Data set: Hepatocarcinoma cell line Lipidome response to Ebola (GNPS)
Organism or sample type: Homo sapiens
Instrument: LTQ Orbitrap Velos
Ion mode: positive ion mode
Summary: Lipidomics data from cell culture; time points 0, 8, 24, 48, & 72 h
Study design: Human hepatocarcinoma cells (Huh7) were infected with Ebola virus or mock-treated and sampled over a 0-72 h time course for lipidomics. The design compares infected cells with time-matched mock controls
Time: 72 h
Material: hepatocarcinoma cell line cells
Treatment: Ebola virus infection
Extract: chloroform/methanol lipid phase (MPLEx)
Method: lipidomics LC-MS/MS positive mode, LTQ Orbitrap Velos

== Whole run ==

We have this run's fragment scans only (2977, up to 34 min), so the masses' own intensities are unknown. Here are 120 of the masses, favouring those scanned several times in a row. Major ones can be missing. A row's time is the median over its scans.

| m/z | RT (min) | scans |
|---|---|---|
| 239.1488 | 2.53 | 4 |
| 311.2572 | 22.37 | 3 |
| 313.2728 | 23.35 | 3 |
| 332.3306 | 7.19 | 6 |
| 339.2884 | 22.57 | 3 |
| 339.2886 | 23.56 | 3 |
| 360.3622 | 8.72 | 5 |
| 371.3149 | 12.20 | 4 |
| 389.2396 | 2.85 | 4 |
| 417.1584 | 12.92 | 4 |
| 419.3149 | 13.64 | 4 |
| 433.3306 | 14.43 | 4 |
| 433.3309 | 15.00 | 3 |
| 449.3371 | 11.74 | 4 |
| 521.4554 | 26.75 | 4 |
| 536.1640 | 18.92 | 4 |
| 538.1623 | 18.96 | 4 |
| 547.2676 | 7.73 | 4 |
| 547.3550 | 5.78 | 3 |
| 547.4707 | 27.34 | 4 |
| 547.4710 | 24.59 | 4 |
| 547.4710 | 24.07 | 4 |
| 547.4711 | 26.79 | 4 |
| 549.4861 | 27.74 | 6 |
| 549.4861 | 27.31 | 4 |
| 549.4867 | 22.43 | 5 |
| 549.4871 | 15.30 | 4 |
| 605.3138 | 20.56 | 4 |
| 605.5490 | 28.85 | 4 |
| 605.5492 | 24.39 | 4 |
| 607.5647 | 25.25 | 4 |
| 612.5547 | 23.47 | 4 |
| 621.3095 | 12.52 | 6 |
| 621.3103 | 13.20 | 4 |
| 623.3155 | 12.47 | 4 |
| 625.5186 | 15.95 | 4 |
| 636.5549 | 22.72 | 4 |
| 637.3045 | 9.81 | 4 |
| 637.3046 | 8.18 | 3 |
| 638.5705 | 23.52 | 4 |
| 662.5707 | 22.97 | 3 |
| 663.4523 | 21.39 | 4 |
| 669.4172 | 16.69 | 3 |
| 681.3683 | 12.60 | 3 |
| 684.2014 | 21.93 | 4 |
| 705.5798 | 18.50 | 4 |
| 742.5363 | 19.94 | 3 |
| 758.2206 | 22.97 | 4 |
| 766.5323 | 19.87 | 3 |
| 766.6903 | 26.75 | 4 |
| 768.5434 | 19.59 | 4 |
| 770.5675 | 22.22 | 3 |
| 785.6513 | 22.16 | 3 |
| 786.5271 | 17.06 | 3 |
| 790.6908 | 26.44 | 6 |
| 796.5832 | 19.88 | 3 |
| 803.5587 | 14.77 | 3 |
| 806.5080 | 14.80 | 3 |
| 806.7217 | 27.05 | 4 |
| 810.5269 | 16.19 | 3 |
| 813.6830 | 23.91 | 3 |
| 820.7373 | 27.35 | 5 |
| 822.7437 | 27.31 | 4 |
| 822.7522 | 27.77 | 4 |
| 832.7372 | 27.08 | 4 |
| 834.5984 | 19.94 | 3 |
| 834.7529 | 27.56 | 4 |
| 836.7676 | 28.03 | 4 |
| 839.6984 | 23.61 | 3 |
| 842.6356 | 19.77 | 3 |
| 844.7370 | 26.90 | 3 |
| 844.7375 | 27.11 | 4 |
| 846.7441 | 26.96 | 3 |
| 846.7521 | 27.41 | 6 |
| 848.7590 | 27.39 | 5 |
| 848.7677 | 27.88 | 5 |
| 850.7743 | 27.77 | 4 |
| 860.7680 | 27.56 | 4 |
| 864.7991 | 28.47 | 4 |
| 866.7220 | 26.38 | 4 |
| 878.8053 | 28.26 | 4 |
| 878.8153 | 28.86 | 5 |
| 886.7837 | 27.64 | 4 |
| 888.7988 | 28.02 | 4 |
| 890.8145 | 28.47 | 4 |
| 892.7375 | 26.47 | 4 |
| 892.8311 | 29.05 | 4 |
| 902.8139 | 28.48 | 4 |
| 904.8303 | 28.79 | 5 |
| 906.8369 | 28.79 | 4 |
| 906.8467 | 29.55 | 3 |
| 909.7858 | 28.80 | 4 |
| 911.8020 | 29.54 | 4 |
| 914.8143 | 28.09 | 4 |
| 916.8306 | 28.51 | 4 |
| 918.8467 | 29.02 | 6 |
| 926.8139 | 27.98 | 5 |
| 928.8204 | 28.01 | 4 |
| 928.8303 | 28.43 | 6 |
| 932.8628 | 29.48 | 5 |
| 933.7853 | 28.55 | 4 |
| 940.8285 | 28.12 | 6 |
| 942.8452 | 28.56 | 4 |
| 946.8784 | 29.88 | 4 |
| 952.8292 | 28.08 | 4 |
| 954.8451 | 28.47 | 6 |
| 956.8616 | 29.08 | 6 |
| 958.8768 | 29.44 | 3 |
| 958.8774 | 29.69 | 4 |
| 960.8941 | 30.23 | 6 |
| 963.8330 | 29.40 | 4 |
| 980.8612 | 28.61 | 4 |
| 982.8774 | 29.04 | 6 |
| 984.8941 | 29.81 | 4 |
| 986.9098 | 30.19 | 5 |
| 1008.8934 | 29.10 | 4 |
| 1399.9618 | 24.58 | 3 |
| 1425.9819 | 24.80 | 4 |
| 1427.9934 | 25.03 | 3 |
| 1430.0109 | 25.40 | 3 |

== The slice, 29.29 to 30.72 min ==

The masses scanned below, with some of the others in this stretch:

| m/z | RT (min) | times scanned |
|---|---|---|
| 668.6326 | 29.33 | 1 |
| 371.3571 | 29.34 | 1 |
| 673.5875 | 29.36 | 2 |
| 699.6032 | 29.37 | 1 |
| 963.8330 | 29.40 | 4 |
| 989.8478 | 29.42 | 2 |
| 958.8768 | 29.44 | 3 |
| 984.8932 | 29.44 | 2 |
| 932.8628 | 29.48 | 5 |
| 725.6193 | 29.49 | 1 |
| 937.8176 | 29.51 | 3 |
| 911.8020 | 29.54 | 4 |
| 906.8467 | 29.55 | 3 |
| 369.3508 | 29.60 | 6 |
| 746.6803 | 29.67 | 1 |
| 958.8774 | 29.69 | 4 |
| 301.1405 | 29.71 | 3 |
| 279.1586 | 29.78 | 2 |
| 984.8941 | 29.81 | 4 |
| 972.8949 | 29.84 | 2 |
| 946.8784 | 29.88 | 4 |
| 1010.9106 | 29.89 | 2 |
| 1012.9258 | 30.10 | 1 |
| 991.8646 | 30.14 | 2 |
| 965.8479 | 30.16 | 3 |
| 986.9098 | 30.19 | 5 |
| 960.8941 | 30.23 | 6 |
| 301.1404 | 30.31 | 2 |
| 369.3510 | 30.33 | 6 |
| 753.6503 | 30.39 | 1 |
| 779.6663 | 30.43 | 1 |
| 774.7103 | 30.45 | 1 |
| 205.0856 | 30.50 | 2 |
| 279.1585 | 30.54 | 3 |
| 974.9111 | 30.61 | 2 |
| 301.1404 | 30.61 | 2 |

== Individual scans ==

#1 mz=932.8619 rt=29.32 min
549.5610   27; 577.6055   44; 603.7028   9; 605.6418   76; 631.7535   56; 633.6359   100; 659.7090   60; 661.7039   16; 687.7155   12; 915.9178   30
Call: Ion formula probably C59H114NO6+.

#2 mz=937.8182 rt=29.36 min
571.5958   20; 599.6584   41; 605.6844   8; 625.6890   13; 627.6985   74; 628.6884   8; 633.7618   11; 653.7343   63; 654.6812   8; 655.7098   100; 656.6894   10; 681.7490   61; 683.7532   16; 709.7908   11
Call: Ion formula C59H110NaO6+; adduct and structure open. This scan alone may not settle the call.

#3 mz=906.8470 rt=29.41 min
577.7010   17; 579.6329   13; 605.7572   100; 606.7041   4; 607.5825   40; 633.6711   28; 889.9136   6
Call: Ion formula probably C57H112NO6+.

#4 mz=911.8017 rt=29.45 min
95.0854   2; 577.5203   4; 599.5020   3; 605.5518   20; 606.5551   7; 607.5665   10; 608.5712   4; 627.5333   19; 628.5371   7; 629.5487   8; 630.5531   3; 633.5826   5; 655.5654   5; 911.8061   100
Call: Likely formula C57H108O6 ([M+Na]+, ion C57H108NaO6+). Likely class: Glycerolipids.
Fragment ions:
m/z 911.8061 C57H108NaO6+ precursor
m/z 655.5654 C41H76NaO4+
m/z 633.5826 C41H77O4+
m/z 627.5333 C39H72NaO4+
m/z 607.5665 C39H75O4+
m/z 605.5518 C39H73O4+
m/z 599.5020 C37H68NaO4+
m/z 577.5203 C37H69O4+
m/z 95.0854 C7H11+

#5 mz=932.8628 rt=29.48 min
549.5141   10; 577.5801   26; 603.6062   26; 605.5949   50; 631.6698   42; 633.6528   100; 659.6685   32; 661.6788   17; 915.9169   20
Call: Ion formula probably C59H114NO6+. This scan alone may not settle the call.
Fragment ions:
m/z 659.6685 C45H87O2+
m/z 633.6528 C43H85O2+
m/z 603.6062 C41H79O2+

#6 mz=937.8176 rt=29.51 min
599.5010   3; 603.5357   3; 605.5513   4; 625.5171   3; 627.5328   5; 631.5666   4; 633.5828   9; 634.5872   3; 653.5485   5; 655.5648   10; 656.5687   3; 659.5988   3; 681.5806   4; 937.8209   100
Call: Likely formula C59H110O6 ([M+Na]+, ion C59H110NaO6+). Likely class: Glycerolipids.
Fragment ions:
m/z 937.8209 C59H110NaO6+ precursor
m/z 681.5806 C43H78NaO4+
m/z 659.5988 C43H79O4+
m/z 653.5485 C41H74NaO4+
m/z 633.5828 C41H77O4+
m/z 631.5666 C41H75O4+
m/z 625.5171 C39H70NaO4+
m/z 605.5513 C39H73O4+
m/z 603.5357 C39H71O4+

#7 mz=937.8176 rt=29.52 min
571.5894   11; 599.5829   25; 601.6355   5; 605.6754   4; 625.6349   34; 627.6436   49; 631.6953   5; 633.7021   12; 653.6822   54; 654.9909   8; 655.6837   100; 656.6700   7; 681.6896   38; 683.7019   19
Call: Ion formula C59H110NaO6+; adduct and structure open. This scan alone may not settle the call.

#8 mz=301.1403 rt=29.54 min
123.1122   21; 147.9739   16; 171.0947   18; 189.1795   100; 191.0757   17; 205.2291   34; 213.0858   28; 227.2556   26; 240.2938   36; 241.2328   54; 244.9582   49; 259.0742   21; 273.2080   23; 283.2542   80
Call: Ion formula probably C16H22NaO4+. This scan alone may not settle the call. Some main peaks are unassigned, so the spectrum may be mixed.

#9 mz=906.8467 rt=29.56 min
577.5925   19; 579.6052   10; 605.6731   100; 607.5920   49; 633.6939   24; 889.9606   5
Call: Comes out with scan 4, and together they fit one molecule, C57H108O6, as [M+Na]+ there and [M+NH4]+ here. So this ion is probably C57H112NO6+.

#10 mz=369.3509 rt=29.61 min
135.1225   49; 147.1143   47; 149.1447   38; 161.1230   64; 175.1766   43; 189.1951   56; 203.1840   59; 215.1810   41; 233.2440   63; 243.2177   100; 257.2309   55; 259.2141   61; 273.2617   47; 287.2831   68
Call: Ion formula C27H45+; adduct and structure open. This scan alone may not settle the call. Some main peaks are unassigned, so the spectrum may be mixed.

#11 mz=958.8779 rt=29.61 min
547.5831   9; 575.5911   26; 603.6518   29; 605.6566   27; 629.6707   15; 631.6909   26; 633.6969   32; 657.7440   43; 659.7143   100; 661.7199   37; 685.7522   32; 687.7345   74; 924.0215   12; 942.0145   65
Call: Ion formula probably C61H116NO6+.

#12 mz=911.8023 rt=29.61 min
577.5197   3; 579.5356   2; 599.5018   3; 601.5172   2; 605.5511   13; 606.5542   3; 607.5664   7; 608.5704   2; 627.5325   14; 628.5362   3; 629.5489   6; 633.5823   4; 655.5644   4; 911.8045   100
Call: Likely formula C57H108O6 ([M+Na]+, ion C57H108NaO6+). Likely class: Glycerolipids.
Fragment ions:
m/z 911.8045 C57H108NaO6+ precursor
m/z 655.5644 C41H76NaO4+
m/z 633.5823 C41H77O4+
m/z 627.5325 C39H72NaO4+
m/z 607.5664 C39H75O4+
m/z 605.5511 C39H73O4+
m/z 599.5018 C37H68NaO4+
m/z 579.5356 C37H71O4+
m/z 577.5197 C37H69O4+

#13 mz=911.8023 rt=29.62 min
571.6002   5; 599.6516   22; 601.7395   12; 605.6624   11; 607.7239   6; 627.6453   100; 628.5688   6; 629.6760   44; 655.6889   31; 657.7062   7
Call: Ion formula C57H108NaO6+; adduct and structure open. This scan alone may not settle the call.

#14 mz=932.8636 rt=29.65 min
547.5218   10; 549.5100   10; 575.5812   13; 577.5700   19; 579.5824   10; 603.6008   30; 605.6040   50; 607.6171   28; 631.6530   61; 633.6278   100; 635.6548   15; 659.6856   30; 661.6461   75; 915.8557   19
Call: Appears at about the same time as scan 6, and the two masses fit one molecule, C59H110O6, as [M+Na]+ there and [M+NH4]+ here. That would make the ion C59H114NO6+.

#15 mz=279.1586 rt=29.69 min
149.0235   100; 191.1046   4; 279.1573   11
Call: Likely formula C16H22O4 ([M+H]+, ion C16H23O4+). Likely class: Benzene and substituted derivatives. This scan alone may not settle the call.
Fragment ions:
m/z 279.1573 C16H23O4+ precursor
m/z 149.0235 C8H5O3+ (loss of C8H18O)
Chance of each structure for C16H22O4 [M+H]+:
Dibutyl phthalate, CCCCOC(=O)c1ccccc1C(=O)OCCCC: 27%
Diisobutyl phthalate, CC(C)COC(=O)c1ccccc1C(=O)OCC(C)C: 7%
Octyl hydrogen phthalate, CCCCCCCCOC(=O)c1ccccc1C(=O)O: 6%
MEHP, CCCCC(CC)COC(=O)c1ccccc1C(=O)O: 6%
not listed: 54%

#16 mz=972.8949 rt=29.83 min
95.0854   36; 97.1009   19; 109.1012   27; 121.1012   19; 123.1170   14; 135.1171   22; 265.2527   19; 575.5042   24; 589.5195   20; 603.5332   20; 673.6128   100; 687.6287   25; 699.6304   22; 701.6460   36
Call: [M+NH4]+ of TG 59:3, C62H114O6 (rule-based lipid annotation). Sum composition; the individual chains are not resolved.
Fragment ions:
m/z 701.6460 C46H85O4+
m/z 699.6304 C46H83O4+
m/z 687.6287 C45H83O4+
m/z 673.6128 C44H81O4+
m/z 603.5332 C39H71O4+
m/z 589.5195 C38H69O4+
m/z 575.5042 C37H67O4+
m/z 265.2527 C18H33O+
m/z 135.1171 C10H15+
m/z 123.1170 C9H15+
m/z 121.1012 C9H13+
m/z 109.1012 C8H13+
m/z 97.1009 C7H13+
m/z 95.0854 C7H11+

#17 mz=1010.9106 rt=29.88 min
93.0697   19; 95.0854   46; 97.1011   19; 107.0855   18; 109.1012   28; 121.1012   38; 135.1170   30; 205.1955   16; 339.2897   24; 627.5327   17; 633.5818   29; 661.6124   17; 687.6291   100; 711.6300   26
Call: [M+NH4]+ of TG 62:5, C65H116O6 (rule-based lipid annotation). Only the total of carbons and double bonds is known.
Fragment ions:
m/z 711.6300 C47H83O4+
m/z 687.6291 C45H83O4+
m/z 661.6124 C43H81O4+
m/z 633.5818 C41H77O4+
m/z 627.5327 C41H71O4+
m/z 339.2897 C21H39O3+
m/z 205.1955 C15H25+
m/z 135.1170 C10H15+
m/z 121.1012 C9H13+
m/z 109.1012 C8H13+
m/z 107.0855 C8H11+
m/z 97.1011 C7H13+
m/z 95.0854 C7H11+
m/z 93.0697 C7H9+

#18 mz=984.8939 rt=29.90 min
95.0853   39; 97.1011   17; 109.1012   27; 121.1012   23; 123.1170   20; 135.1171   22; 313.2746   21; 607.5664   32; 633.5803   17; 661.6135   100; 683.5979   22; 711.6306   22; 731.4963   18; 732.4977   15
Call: [M+NH4]+ of TG 60:4, C63H114O6 (rule-based lipid annotation).
Fragment ions:
m/z 711.6306 C47H83O4+
m/z 683.5979 C45H79O4+
m/z 661.6135 C43H81O4+
m/z 633.5803 C41H77O4+
m/z 607.5664 C39H75O4+
m/z 313.2746 C19H37O3+
m/z 135.1171 C10H15+
m/z 123.1170 C9H15+
m/z 121.1012 C9H13+
m/z 109.1012 C8H13+
m/z 97.1011 C7H13+
m/z 95.0853 C7H11+

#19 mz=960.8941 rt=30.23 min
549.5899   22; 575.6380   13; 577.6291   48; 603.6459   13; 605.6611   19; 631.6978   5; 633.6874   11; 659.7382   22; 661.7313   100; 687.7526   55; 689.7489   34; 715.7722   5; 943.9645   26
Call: Ion formula probably C61H118NO6+.

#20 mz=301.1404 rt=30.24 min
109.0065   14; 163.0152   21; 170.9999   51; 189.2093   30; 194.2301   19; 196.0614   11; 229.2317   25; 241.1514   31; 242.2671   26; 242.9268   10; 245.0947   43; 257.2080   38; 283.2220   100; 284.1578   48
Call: Ion formula C16H22NaO4+; adduct and structure open. This ion alone may not settle the call. Some main peaks are unassigned, so the spectrum may be mixed.

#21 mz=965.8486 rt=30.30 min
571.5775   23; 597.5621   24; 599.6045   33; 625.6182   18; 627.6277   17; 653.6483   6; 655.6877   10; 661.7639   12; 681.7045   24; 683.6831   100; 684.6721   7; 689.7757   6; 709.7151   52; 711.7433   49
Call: Ion formula C61H114NaO6+; adduct and structure open. This scan alone may not settle the call.

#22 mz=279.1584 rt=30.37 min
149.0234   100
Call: Likely formula C16H22O4 ([M+H]+, ion C16H23O4+).
Fragment ions:
m/z 149.0234 C8H5O3+ (loss of C8H18O)
Chance of each structure for C16H22O4 [M+H]+:
Dibutyl phthalate, CCCCOC(=O)c1ccccc1C(=O)OCCCC: 27%
Octyl hydrogen phthalate, CCCCCCCCOC(=O)c1ccccc1C(=O)O: 7%
Diisobutyl phthalate, CC(C)COC(=O)c1ccccc1C(=O)OCC(C)C: 6%
not listed: 60%

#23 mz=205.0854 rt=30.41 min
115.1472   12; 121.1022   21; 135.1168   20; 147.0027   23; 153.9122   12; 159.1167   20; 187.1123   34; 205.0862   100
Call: Ion formula C12H13O3+; adduct and structure open. This scan alone may not settle the call.

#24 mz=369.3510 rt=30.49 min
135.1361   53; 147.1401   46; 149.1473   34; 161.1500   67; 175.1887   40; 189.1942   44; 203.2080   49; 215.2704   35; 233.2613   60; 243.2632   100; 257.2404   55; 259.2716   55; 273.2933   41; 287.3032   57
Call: Ion formula C27H45+; adduct and structure open. This scan alone may not settle the call. Some main peaks are unassigned, so the spectrum may be mixed.

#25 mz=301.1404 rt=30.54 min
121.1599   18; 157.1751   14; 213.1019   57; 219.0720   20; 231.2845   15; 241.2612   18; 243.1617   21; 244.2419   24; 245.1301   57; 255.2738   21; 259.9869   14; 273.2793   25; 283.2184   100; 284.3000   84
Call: Ion formula C16H22NaO4+; adduct and structure open. This ion alone may not settle the call. Some main peaks are unassigned, so the spectrum may be mixed.

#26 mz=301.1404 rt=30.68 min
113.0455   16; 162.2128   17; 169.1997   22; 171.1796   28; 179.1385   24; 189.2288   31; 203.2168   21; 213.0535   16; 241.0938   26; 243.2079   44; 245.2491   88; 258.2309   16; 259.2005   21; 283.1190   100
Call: Ion formula probably C16H22NaO4+. This scan alone may not settle the call. Some main peaks are unassigned, so the spectrum may be mixed.

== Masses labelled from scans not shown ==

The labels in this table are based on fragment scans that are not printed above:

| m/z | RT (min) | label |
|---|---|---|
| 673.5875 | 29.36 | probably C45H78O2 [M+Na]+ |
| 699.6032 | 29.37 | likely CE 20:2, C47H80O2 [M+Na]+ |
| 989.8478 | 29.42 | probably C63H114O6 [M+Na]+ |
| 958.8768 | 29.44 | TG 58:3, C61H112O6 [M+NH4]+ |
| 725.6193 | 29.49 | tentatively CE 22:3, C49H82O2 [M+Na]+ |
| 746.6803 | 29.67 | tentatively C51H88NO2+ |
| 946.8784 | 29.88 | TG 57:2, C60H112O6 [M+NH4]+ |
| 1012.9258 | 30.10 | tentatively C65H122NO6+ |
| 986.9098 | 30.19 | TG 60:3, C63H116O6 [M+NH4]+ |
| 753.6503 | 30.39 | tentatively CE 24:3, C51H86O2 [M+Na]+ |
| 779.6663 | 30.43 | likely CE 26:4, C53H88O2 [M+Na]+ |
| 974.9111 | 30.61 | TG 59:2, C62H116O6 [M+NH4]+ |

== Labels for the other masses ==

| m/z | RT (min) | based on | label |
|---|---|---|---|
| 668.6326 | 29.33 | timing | probably [M+NH4]+ of the molecule that gives 673.5875 (C45H78O2) |
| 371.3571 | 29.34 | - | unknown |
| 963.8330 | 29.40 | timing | probably [M+Na]+ of the molecule that gives 958.8768 (TG 58:3) |
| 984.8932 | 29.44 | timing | probably [M+NH4]+ of the molecule that gives 989.8478 (C63H114O6) |
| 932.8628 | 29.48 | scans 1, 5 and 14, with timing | probably [M+NH4]+ of the molecule that gives 937.8176 (C59H110O6) |
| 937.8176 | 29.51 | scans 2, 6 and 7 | probably C59H110O6 [M+Na]+ |
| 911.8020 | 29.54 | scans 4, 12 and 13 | probably C57H108O6 [M+Na]+ |
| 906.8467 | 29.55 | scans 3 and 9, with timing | probably [M+NH4]+ of the molecule that gives 911.8020 (C57H108O6) |
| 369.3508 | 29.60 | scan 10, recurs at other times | probably C27H45+ (the spectrum may be mixed) (perhaps background, or a peak's tail) |
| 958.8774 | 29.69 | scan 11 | tentatively C61H116NO6+ |
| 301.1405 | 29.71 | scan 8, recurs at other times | tentatively C16H22NaO4+ (the spectrum may be mixed) (perhaps background, or a peak's tail) |
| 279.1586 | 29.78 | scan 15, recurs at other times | probably C16H22O4 [M+H]+ (perhaps background, or a peak's tail) |
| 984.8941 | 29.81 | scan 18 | TG 60:4, C63H114O6 [M+NH4]+ |
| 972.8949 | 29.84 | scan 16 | TG 59:3, C62H114O6 [M+NH4]+ |
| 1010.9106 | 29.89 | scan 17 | TG 62:5, C65H116O6 [M+NH4]+ |
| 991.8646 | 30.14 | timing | probably [M+Na]+ of the molecule that gives 986.9098 (TG 60:3) |
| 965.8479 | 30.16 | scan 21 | probably C61H114NaO6+ |
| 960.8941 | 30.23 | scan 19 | tentatively C61H118NO6+ |
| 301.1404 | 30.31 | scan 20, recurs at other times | probably C16H22NaO4+ (the spectrum may be mixed) (perhaps background, or a peak's tail) |
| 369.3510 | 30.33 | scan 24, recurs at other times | probably C27H45+ (the spectrum may be mixed) (perhaps background, or a peak's tail) |
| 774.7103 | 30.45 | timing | probably [M+NH4]+ of the molecule that gives 779.6663 (likely CE 26:4) |
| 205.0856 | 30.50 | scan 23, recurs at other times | probably C12H13O3+ (perhaps background, or a peak's tail) |
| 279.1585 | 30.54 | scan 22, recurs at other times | probably C16H22O4 [M+H]+ (perhaps background, or a peak's tail) |
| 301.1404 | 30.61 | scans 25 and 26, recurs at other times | probably C16H22NaO4+ (the spectrum may be mixed) (perhaps background, or a peak's tail) |

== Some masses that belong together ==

- At 29.36 min, 2 masses probably come from one molecule, C45H78O2: 673.5875 [M+Na]+ and 668.6326 [M+NH4]+.
- At 29.42 min, 2 masses probably come from one molecule, C63H114O6: 989.8478 [M+Na]+ and 984.8932 [M+NH4]+.
- At 29.44 min, 2 masses probably come from one molecule, TG 58:3 (C61H112O6): 958.8768 [M+NH4]+ and 963.8330 [M+Na]+.
- At 29.51 min, 2 masses probably come from one molecule, C59H110O6: 937.8176 [M+Na]+ and 932.8628 [M+NH4]+.
- At 29.54 min, 2 masses probably come from one molecule, C57H108O6: 911.8020 [M+Na]+ and 906.8467 [M+NH4]+.
- At 30.19 min, 2 masses probably come from one molecule, TG 60:3 (C63H116O6): 986.9098 [M+NH4]+ and 991.8646 [M+Na]+.
- At 30.43 min, 2 masses probably come from one molecule, likely CE 26:4 (C53H88O2): 779.6663 [M+Na]+ and 774.7103 [M+NH4]+.